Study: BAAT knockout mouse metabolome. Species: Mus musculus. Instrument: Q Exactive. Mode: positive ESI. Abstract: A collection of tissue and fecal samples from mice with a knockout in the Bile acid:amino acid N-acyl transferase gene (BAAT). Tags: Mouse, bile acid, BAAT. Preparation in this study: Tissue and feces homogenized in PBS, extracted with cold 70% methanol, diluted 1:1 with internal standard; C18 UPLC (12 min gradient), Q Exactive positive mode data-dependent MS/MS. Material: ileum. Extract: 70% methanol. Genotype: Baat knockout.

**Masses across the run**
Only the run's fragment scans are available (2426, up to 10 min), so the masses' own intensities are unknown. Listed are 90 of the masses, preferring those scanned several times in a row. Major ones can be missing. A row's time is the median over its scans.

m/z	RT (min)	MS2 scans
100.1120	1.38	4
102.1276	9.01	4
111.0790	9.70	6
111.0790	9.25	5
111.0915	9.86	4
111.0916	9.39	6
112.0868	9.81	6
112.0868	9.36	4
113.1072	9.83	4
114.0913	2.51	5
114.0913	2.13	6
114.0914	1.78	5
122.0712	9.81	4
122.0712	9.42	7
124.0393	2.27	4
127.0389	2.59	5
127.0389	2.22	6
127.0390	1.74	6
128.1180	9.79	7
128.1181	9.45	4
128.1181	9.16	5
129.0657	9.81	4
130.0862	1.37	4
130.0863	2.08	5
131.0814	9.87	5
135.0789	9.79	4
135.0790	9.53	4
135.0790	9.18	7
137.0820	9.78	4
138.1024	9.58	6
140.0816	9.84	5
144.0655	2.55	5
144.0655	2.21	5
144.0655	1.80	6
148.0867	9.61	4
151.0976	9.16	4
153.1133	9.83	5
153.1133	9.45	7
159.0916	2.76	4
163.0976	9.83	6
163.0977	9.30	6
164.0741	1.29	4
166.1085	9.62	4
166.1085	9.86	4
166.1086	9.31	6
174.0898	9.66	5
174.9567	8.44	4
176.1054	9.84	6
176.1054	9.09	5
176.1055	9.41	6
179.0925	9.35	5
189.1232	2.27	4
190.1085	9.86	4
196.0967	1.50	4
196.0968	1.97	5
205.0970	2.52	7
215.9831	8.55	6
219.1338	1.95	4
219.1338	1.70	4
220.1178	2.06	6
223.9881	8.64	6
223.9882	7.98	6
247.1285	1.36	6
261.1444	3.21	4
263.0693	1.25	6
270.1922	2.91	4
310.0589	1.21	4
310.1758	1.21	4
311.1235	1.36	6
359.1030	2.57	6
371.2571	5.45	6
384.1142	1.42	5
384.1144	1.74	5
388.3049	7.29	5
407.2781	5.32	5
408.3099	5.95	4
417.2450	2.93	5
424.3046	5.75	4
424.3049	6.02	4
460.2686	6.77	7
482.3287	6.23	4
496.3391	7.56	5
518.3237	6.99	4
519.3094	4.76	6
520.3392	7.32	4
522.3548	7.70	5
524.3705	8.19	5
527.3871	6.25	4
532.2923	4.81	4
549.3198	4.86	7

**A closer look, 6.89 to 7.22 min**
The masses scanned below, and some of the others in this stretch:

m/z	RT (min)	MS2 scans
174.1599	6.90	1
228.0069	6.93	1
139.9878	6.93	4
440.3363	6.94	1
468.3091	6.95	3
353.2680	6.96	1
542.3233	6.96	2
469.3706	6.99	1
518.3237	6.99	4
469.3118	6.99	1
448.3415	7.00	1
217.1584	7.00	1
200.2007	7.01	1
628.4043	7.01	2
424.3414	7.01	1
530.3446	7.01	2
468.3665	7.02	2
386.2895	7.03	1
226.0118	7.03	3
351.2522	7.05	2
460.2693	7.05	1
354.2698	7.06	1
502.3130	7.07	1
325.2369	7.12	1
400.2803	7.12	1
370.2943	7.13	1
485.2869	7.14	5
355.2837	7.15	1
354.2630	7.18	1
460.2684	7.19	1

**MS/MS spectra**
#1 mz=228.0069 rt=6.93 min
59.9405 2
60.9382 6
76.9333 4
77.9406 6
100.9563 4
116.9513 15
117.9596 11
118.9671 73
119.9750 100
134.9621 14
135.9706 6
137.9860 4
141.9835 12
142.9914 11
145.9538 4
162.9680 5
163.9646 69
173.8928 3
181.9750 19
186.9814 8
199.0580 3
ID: Likely inorganic or metal-containing ion. Confidence 0.80.

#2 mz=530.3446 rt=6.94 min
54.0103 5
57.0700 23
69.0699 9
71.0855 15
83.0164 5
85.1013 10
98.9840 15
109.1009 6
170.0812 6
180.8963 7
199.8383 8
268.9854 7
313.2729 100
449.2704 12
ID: Likely the lipid LPG 18:0 (C24H49O9P, [M+NH4]+). Confidence 0.86.
Peak assignments: 313.2729 = C19H37O3+ | 170.0812 = C8H12NO3+ | 109.1009 = C8H13+ | 98.9840 = H4O4P+ | 85.1013 = C6H13+ | 71.0855 = C5H11+ | 69.0699 = C5H9+ | 57.0700 = C4H9+

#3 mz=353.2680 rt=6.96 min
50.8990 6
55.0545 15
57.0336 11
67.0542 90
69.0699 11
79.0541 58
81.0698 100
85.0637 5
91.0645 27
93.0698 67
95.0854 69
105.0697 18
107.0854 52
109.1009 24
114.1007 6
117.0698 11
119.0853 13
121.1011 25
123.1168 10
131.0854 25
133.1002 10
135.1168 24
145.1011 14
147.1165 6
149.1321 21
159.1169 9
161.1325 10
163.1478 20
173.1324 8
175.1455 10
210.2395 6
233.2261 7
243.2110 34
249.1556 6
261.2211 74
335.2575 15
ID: Tentatively the lipid MG 18:3 (C21H36O4, [M+H]+). Confidence 0.57.
Peak assignments: 335.2575 = C21H35O3+ (loss of H2O) | 261.2211 = C18H29O+ (loss of C3H8O3) | 243.2110 = C18H27+ | 233.2261 = C17H29+ | 173.1324 = C13H17+ | 163.1478 = C12H19+ | 161.1325 = C12H17+ | 159.1169 = C12H15+ | 149.1321 = C11H17+ | 147.1165 = C11H15+ | 145.1011 = C11H13+ | 135.1168 = C10H15+ | 133.1002 = C10H13+ | 131.0854 = C10H11+ | 123.1168 = C9H15+ | 121.1011 = C9H13+ | 119.0853 = C9H11+ | 117.0698 = C9H9+ | 109.1009 = C8H13+ | 107.0854 = C8H11+ | 105.0697 = C8H9+ | 95.0854 = C7H11+ | 93.0698 = C7H9+ | 81.0698 = C6H9+ | 79.0541 = C6H7+ | 69.0699 = C5H9+ | 67.0542 = C5H7+ | 57.0336 = C3H5O+ | 55.0545 = C4H7+

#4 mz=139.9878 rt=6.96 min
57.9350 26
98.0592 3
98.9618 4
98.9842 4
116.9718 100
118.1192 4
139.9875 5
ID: Likely inorganic or metal-containing ion. Confidence 0.80.

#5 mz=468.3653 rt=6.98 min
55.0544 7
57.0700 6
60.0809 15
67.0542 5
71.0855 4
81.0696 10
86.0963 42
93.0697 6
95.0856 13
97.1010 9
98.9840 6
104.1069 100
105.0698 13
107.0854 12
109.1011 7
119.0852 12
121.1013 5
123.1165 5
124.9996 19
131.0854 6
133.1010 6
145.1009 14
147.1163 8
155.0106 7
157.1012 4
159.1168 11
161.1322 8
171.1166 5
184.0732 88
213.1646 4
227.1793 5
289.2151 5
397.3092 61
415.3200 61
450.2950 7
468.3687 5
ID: Small ions: 161.1322 C12H17+, 159.1168 C12H15+, 147.1163 C11H15+, 145.1009 C11H13+, 133.1010 C10H13+, 131.0854 C10H11+, 121.1013 C9H13+, 119.0852 C9H11+, 109.1011 C8H13+, 107.0854 C8H11+, 105.0698 C8H9+, 104.1069 C5H14NO+, 97.1010 C7H13+, 95.0856 C7H11+, 93.0697 C7H9+, 86.0963 C5H12N+, 81.0696 C6H9+, 60.0809 C3H10N+, 57.0700 C4H9+, 55.0544 C4H7+. Possible markers: 104.1069 (choline).

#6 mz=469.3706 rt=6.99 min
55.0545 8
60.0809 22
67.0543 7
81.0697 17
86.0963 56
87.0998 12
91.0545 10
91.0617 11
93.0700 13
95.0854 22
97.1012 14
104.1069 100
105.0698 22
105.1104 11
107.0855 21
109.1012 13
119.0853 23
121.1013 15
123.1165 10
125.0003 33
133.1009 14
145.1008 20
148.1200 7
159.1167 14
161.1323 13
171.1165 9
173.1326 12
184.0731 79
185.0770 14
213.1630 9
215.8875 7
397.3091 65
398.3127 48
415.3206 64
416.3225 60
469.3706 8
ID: Small ions: 173.1326 C13H17+, 171.1165 C13H15+, 161.1323 C12H17+, 159.1167 C12H15+, 145.1008 C11H13+, 133.1009 C10H13+, 123.1165 C9H15+, 121.1013 C9H13+, 119.0853 C9H11+, 109.1012 C8H13+, 107.0855 C8H11+, 105.0698 C8H9+, 104.1069 C5H14NO+, 97.1012 C7H13+, 95.0854 C7H11+, 93.0700 C7H9+, 91.0545 C7H7+, 86.0963 C5H12N+, 81.0697 C6H9+, 67.0543 C5H7+, 60.0809 C3H10N+, 55.0545 C4H7+. Possible markers: 104.1069 (choline).

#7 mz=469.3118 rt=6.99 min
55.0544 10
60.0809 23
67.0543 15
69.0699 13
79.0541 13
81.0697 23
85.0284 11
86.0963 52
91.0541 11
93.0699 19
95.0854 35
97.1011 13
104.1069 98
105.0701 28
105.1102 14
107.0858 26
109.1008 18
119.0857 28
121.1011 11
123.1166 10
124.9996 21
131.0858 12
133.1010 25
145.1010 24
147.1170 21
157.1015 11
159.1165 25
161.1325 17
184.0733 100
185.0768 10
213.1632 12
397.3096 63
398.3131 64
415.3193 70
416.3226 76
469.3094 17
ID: Ion formula C22H47NO7P+; adduct and structure open. Confidence 0.98. Class: Glycerophospholipids. What was isolated is the M+1 isotope of that ion.

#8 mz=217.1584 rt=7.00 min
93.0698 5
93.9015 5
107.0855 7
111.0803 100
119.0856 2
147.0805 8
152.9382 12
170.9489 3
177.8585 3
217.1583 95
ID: C15H21O+; most likely C15H20O as [M+H]+. No structure assigned. Confidence 0.74.
Peak assignments: 217.1583 = C15H21O+ (precursor) | 147.0805 = C10H11O+ (loss of C5H10) | 111.0803 = C7H11O+ | 107.0855 = C8H11+ | 93.0698 = C7H9+

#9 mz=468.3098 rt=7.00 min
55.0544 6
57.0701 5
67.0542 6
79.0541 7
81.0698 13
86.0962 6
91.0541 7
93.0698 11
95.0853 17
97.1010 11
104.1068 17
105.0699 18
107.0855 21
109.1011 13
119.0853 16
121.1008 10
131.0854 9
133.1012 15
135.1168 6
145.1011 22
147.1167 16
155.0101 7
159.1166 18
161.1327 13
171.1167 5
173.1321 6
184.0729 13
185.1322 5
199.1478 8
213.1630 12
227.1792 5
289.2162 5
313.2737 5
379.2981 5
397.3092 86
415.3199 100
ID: Ion formula C22H47NO7P+; adduct and structure open. Confidence 0.90. Class: Glycerophospholipids.
Peak assignments: 379.2981 = C20H44O4P+ (loss of C2H3NO3) | 313.2737 = C19H37O3+ | 289.2162 = C19H29O2+ | 227.1792 = C17H23+ | 213.1630 = C16H21+ | 199.1478 = C15H19+ | 185.1322 = C14H17+ | 184.0729 = C5H15NO4P+ | 173.1321 = C13H17+ | 171.1167 = C13H15+ | 161.1327 = C12H17+ | 159.1166 = C12H15+ | 155.0101 = C3H8O5P+ | 147.1167 = C11H15+ | 145.1011 = C11H13+ | 135.1168 = C10H15+ | 133.1012 = C10H13+ | 131.0854 = C10H11+ | 121.1008 = C9H13+ | 119.0853 = C9H11+ | 109.1011 = C8H13+ | 107.0855 = C8H11+ | 105.0699 = C8H9+ | 104.1068 = C5H14NO+ | 97.1010 = C7H13+ | 95.0853 = C7H11+ | 93.0698 = C7H9+ | 91.0541 = C7H7+ | 86.0962 = C5H12N+ | 81.0698 = C6H9+ | 79.0541 = C6H7+ | 67.0542 = C5H7+ | 57.0701 = C4H9+ | 55.0544 = C4H7+

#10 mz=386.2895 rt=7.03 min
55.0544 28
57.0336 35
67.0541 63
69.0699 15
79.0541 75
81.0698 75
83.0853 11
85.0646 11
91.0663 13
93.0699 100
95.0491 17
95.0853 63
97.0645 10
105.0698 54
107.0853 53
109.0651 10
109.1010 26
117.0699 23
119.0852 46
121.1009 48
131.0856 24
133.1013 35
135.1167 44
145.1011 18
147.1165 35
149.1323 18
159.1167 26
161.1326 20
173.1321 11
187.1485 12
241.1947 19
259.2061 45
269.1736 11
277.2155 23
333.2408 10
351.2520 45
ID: Tentatively the lipid MG 18:3;O (C21H36O5, [M+NH4]+). Confidence 0.56.
Peak assignments: 351.2520 = C21H35O4+ (loss of H2O + NH3) | 333.2408 = C21H33O3+ (loss of 2 H2O + NH3) | 277.2155 = C18H29O2+ | 269.1736 = C15H25O4+ | 259.2061 = C18H27O+ | 241.1947 = C18H25+ | 187.1485 = C14H19+ | 173.1321 = C13H17+ | 161.1326 = C12H17+ | 159.1167 = C12H15+ | 149.1323 = C11H17+ | 147.1165 = C11H15+ | 145.1011 = C11H13+ | 135.1167 = C10H15+ | 133.1013 = C10H13+ | 131.0856 = C10H11+ | 121.1009 = C9H13+ | 119.0852 = C9H11+ | 117.0699 = C9H9+ | 109.1010 = C8H13+ | 109.0651 = C7H9O+ | 107.0853 = C8H11+ | 105.0698 = C8H9+ | 97.0645 = C6H9O+ | 95.0853 = C7H11+ | 95.0491 = C6H7O+ | 93.0699 = C7H9+ | 85.0646 = C5H9O+ | 83.0853 = C6H11+ | 81.0698 = C6H9+ | 79.0541 = C6H7+ | 69.0699 = C5H9+ | 67.0541 = C5H7+ | 57.0336 = C3H5O+ | 55.0544 = C4H7+

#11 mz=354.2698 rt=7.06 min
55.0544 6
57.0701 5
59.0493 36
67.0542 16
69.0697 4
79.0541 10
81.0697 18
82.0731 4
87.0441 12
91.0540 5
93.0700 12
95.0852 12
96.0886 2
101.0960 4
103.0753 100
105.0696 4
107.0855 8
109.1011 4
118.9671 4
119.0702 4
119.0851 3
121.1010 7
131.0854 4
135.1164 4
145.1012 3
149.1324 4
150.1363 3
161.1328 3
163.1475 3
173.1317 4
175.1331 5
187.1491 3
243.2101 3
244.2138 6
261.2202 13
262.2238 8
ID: Small ions: 121.1010 C9H13+, 107.0855 C8H11+, 103.0753 C5H11O2+, 95.0852 C7H11+, 93.0700 C7H9+, 87.0441 C4H7O2+, 81.0697 C6H9+, 79.0541 C6H7+, 67.0542 C5H7+, 59.0493 C3H7O+, 57.0701 C4H9+, 55.0544 C4H7+.

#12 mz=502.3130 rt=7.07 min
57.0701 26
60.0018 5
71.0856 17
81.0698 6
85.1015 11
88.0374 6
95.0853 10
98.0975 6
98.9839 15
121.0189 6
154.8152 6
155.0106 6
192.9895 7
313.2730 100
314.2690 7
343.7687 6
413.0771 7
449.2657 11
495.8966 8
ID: Likely the lipid LPG 16:0 (C22H45O9P, [M+NH4]+). Confidence 0.73.
Peak assignments: 449.2657 = C22H42O7P+ (loss of 2 H2O + NH3) | 314.2690 = C18H36NO3+ | 313.2730 = C19H37O3+ | 192.9895 = C5H6O6P+ | 155.0106 = C3H8O5P+ | 98.9839 = H4O4P+ | 95.0853 = C7H11+ | 85.1015 = C6H13+ | 81.0698 = C6H9+ | 71.0856 = C5H11+ | 57.0701 = C4H9+

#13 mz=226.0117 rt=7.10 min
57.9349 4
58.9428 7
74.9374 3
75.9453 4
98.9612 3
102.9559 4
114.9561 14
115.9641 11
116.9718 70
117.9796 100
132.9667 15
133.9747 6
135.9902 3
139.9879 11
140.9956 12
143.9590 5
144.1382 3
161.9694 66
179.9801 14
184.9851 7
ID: Likely inorganic or metal-containing ion. Confidence 0.80.

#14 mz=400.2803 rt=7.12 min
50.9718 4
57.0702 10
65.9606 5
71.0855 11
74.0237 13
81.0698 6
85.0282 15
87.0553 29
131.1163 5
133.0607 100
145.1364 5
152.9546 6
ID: [M+H]+ of C20H37N3O5; a weak lead is CCCCCCCCCCCCCC(=O)NCC(=O)NC(CC(N)=O)C(=O)O or something close to it. Confidence 0.66. Class: Carboxylic acids and derivatives.
Peak assignments: 133.0607 = C4H9N2O3+ | 87.0553 = C3H7N2O+ | 85.0282 = C4H5O2+ | 81.0698 = C6H9+ | 74.0237 = C2H4NO2+ | 71.0855 = C5H11+ | 57.0702 = C4H9+

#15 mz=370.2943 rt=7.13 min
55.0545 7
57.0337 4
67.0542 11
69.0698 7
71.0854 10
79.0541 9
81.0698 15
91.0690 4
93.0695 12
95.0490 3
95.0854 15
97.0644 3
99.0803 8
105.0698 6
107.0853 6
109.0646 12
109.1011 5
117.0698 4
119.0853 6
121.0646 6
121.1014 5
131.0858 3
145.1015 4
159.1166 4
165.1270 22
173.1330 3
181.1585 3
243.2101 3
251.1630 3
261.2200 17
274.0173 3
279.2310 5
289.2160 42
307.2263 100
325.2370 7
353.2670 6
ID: C21H40NO4+; most likely C21H36O4 as [M+NH4]+. No structure assigned. Confidence 0.95.
Peak assignments: 353.2670 = C21H37O4+ (loss of NH3) | 325.2370 = C19H33O4+ (loss of C2H7N) | 307.2263 = C19H31O3+ | 289.2160 = C19H29O2+ | 279.2310 = C18H31O2+ (loss of C3H9NO2) | 261.2200 = C18H29O+ | 165.1270 = C11H17O+ | 121.1014 = C9H13+ | 121.0646 = C8H9O+ | 119.0853 = C9H11+ | 109.1011 = C8H13+ | 109.0646 = C7H9O+ | 107.0853 = C8H11+ | 105.0698 = C8H9+ | 99.0803 = C6H11O+ | 95.0854 = C7H11+ | 93.0695 = C7H9+ | 81.0698 = C6H9+ | 79.0541 = C6H7+ | 71.0854 = C5H11+ | 69.0698 = C5H9+ | 67.0542 = C5H7+ | 57.0337 = C3H5O+ | 55.0545 = C4H7+

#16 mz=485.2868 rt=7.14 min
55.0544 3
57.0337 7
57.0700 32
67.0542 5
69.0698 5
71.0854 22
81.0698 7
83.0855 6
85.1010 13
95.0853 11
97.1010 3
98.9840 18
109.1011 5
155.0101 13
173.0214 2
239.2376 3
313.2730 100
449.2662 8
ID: Tentatively the lipid LPG 16:0 (C22H45O9P, [M+H]+). Confidence 0.67.
Peak assignments: 449.2662 = C22H42O7P+ (loss of 2 H2O) | 313.2730 = C19H37O3+ | 155.0101 = C3H8O5P+ | 109.1011 = C8H13+ | 98.9840 = H4O4P+ | 95.0853 = C7H11+ | 85.1010 = C6H13+ | 83.0855 = C6H11+ | 81.0698 = C6H9+ | 71.0854 = C5H11+ | 69.0698 = C5H9+ | 67.0542 = C5H7+ | 57.0700 = C4H9+ | 57.0337 = C3H5O+

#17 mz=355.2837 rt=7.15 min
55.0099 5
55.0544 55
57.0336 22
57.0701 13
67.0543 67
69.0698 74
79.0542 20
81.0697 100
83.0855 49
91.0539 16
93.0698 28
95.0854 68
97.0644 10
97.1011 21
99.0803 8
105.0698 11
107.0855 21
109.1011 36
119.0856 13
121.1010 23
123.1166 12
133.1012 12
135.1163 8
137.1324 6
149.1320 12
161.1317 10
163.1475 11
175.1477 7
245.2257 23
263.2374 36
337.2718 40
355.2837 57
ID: C21H38O4, [M+H]+: MG 18:2 or an isomer (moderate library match). Compound class: monoacylglycerol.
Peak assignments: 355.2837 = C21H39O4+ (precursor) | 263.2374 = C18H31O+ (loss of C3H8O3) | 245.2257 = C18H29+ | 175.1477 = C13H19+ | 163.1475 = C12H19+ | 161.1317 = C12H17+ | 149.1320 = C11H17+ | 137.1324 = C10H17+ | 135.1163 = C10H15+ | 133.1012 = C10H13+ | 123.1166 = C9H15+ | 121.1010 = C9H13+ | 119.0856 = C9H11+ | 109.1011 = C8H13+ | 107.0855 = C8H11+ | 105.0698 = C8H9+ | 99.0803 = C6H11O+ | 97.1011 = C7H13+ | 97.0644 = C6H9O+ | 95.0854 = C7H11+ | 93.0698 = C7H9+ | 91.0539 = C7H7+ | 83.0855 = C6H11+ | 81.0697 = C6H9+ | 79.0542 = C6H7+

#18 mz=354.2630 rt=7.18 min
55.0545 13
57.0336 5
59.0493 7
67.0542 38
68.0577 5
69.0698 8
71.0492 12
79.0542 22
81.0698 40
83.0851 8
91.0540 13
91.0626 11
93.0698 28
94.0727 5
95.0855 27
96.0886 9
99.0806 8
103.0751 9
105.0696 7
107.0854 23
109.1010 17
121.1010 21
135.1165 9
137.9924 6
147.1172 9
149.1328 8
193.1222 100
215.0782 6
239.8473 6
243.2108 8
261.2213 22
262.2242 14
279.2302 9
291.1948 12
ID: Ion formula C20H36NO4+; adduct and structure open. Confidence 0.99.
Peak assignments: 291.1948 = C18H27O3+ | 261.2213 = C18H29O+ (loss of C2H7NO3) | 243.2108 = C18H27+ | 193.1222 = C12H17O2+ | 149.1328 = C11H17+ | 147.1172 = C11H15+ | 135.1165 = C10H15+ | 121.1010 = C9H13+ | 109.1010 = C8H13+ | 107.0854 = C8H11+ | 105.0696 = C8H9+ | 103.0751 = C5H11O2+ | 99.0806 = C6H11O+ | 95.0855 = C7H11+ | 93.0698 = C7H9+ | 91.0540 = C7H7+ | 83.0851 = C6H11+ | 81.0698 = C6H9+ | 79.0542 = C6H7+ | 71.0492 = C4H7O+ | 69.0698 = C5H9+ | 67.0542 = C5H7+ | 59.0493 = C3H7O+ | 57.0336 = C3H5O+ | 55.0545 = C4H7+

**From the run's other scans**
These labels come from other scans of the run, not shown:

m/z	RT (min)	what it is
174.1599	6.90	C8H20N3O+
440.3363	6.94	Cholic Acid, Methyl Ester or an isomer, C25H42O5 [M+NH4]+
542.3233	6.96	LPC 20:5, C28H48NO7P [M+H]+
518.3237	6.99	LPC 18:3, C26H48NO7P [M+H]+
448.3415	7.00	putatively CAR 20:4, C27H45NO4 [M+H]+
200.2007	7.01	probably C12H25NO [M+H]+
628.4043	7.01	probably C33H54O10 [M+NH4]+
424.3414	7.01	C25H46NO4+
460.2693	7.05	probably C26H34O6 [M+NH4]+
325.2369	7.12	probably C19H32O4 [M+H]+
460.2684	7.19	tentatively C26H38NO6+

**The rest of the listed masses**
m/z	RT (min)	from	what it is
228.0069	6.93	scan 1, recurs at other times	probably an inorganic or metal-containing ion (perhaps background, or a peak's tail)
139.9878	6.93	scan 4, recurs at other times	probably an inorganic or metal-containing ion (perhaps background, or a peak's tail)
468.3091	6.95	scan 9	C22H47NO7P+
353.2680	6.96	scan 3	tentatively MG 18:3, C21H36O4 [M+H]+
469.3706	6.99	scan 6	unassigned
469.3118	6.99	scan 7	perhaps an isotope peak of C22H47NO7P+
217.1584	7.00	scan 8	probably C15H20O [M+H]+
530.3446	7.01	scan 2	likely LPG 18:0, C24H49O9P [M+NH4]+
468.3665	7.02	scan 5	unassigned
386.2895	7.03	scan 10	tentatively MG 18:3;O, C21H36O5 [M+NH4]+
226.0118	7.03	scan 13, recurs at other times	probably an inorganic or metal-containing ion (perhaps background, or a peak's tail)
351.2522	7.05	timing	probably [M+H-H2O]+ of the molecule that gives 386.2895 (tentatively MG 18:3;O)
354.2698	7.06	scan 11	unassigned
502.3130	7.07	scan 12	likely LPG 16:0, C22H45O9P [M+NH4]+
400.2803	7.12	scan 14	tentatively CCCCCCCCCCCCCC(=O)NCC(=O)NC(CC(N)=O)C(=O)O or an isomer, C20H37N3O5 [M+H]+
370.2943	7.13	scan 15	probably C21H36O4 [M+NH4]+
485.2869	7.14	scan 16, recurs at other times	tentatively LPG 16:0, C22H45O9P [M+H]+ (perhaps background, or a peak's tail)
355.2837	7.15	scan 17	tentatively MG 18:2 or an isomer, C21H38O4 [M+H]+
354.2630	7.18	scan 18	C20H36NO4+

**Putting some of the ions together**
- At 7.03 min, 2 masses probably come from one molecule, tentatively MG 18:3;O (C21H36O5): 386.2895 [M+NH4]+ and 351.2522 [M+H-H2O]+.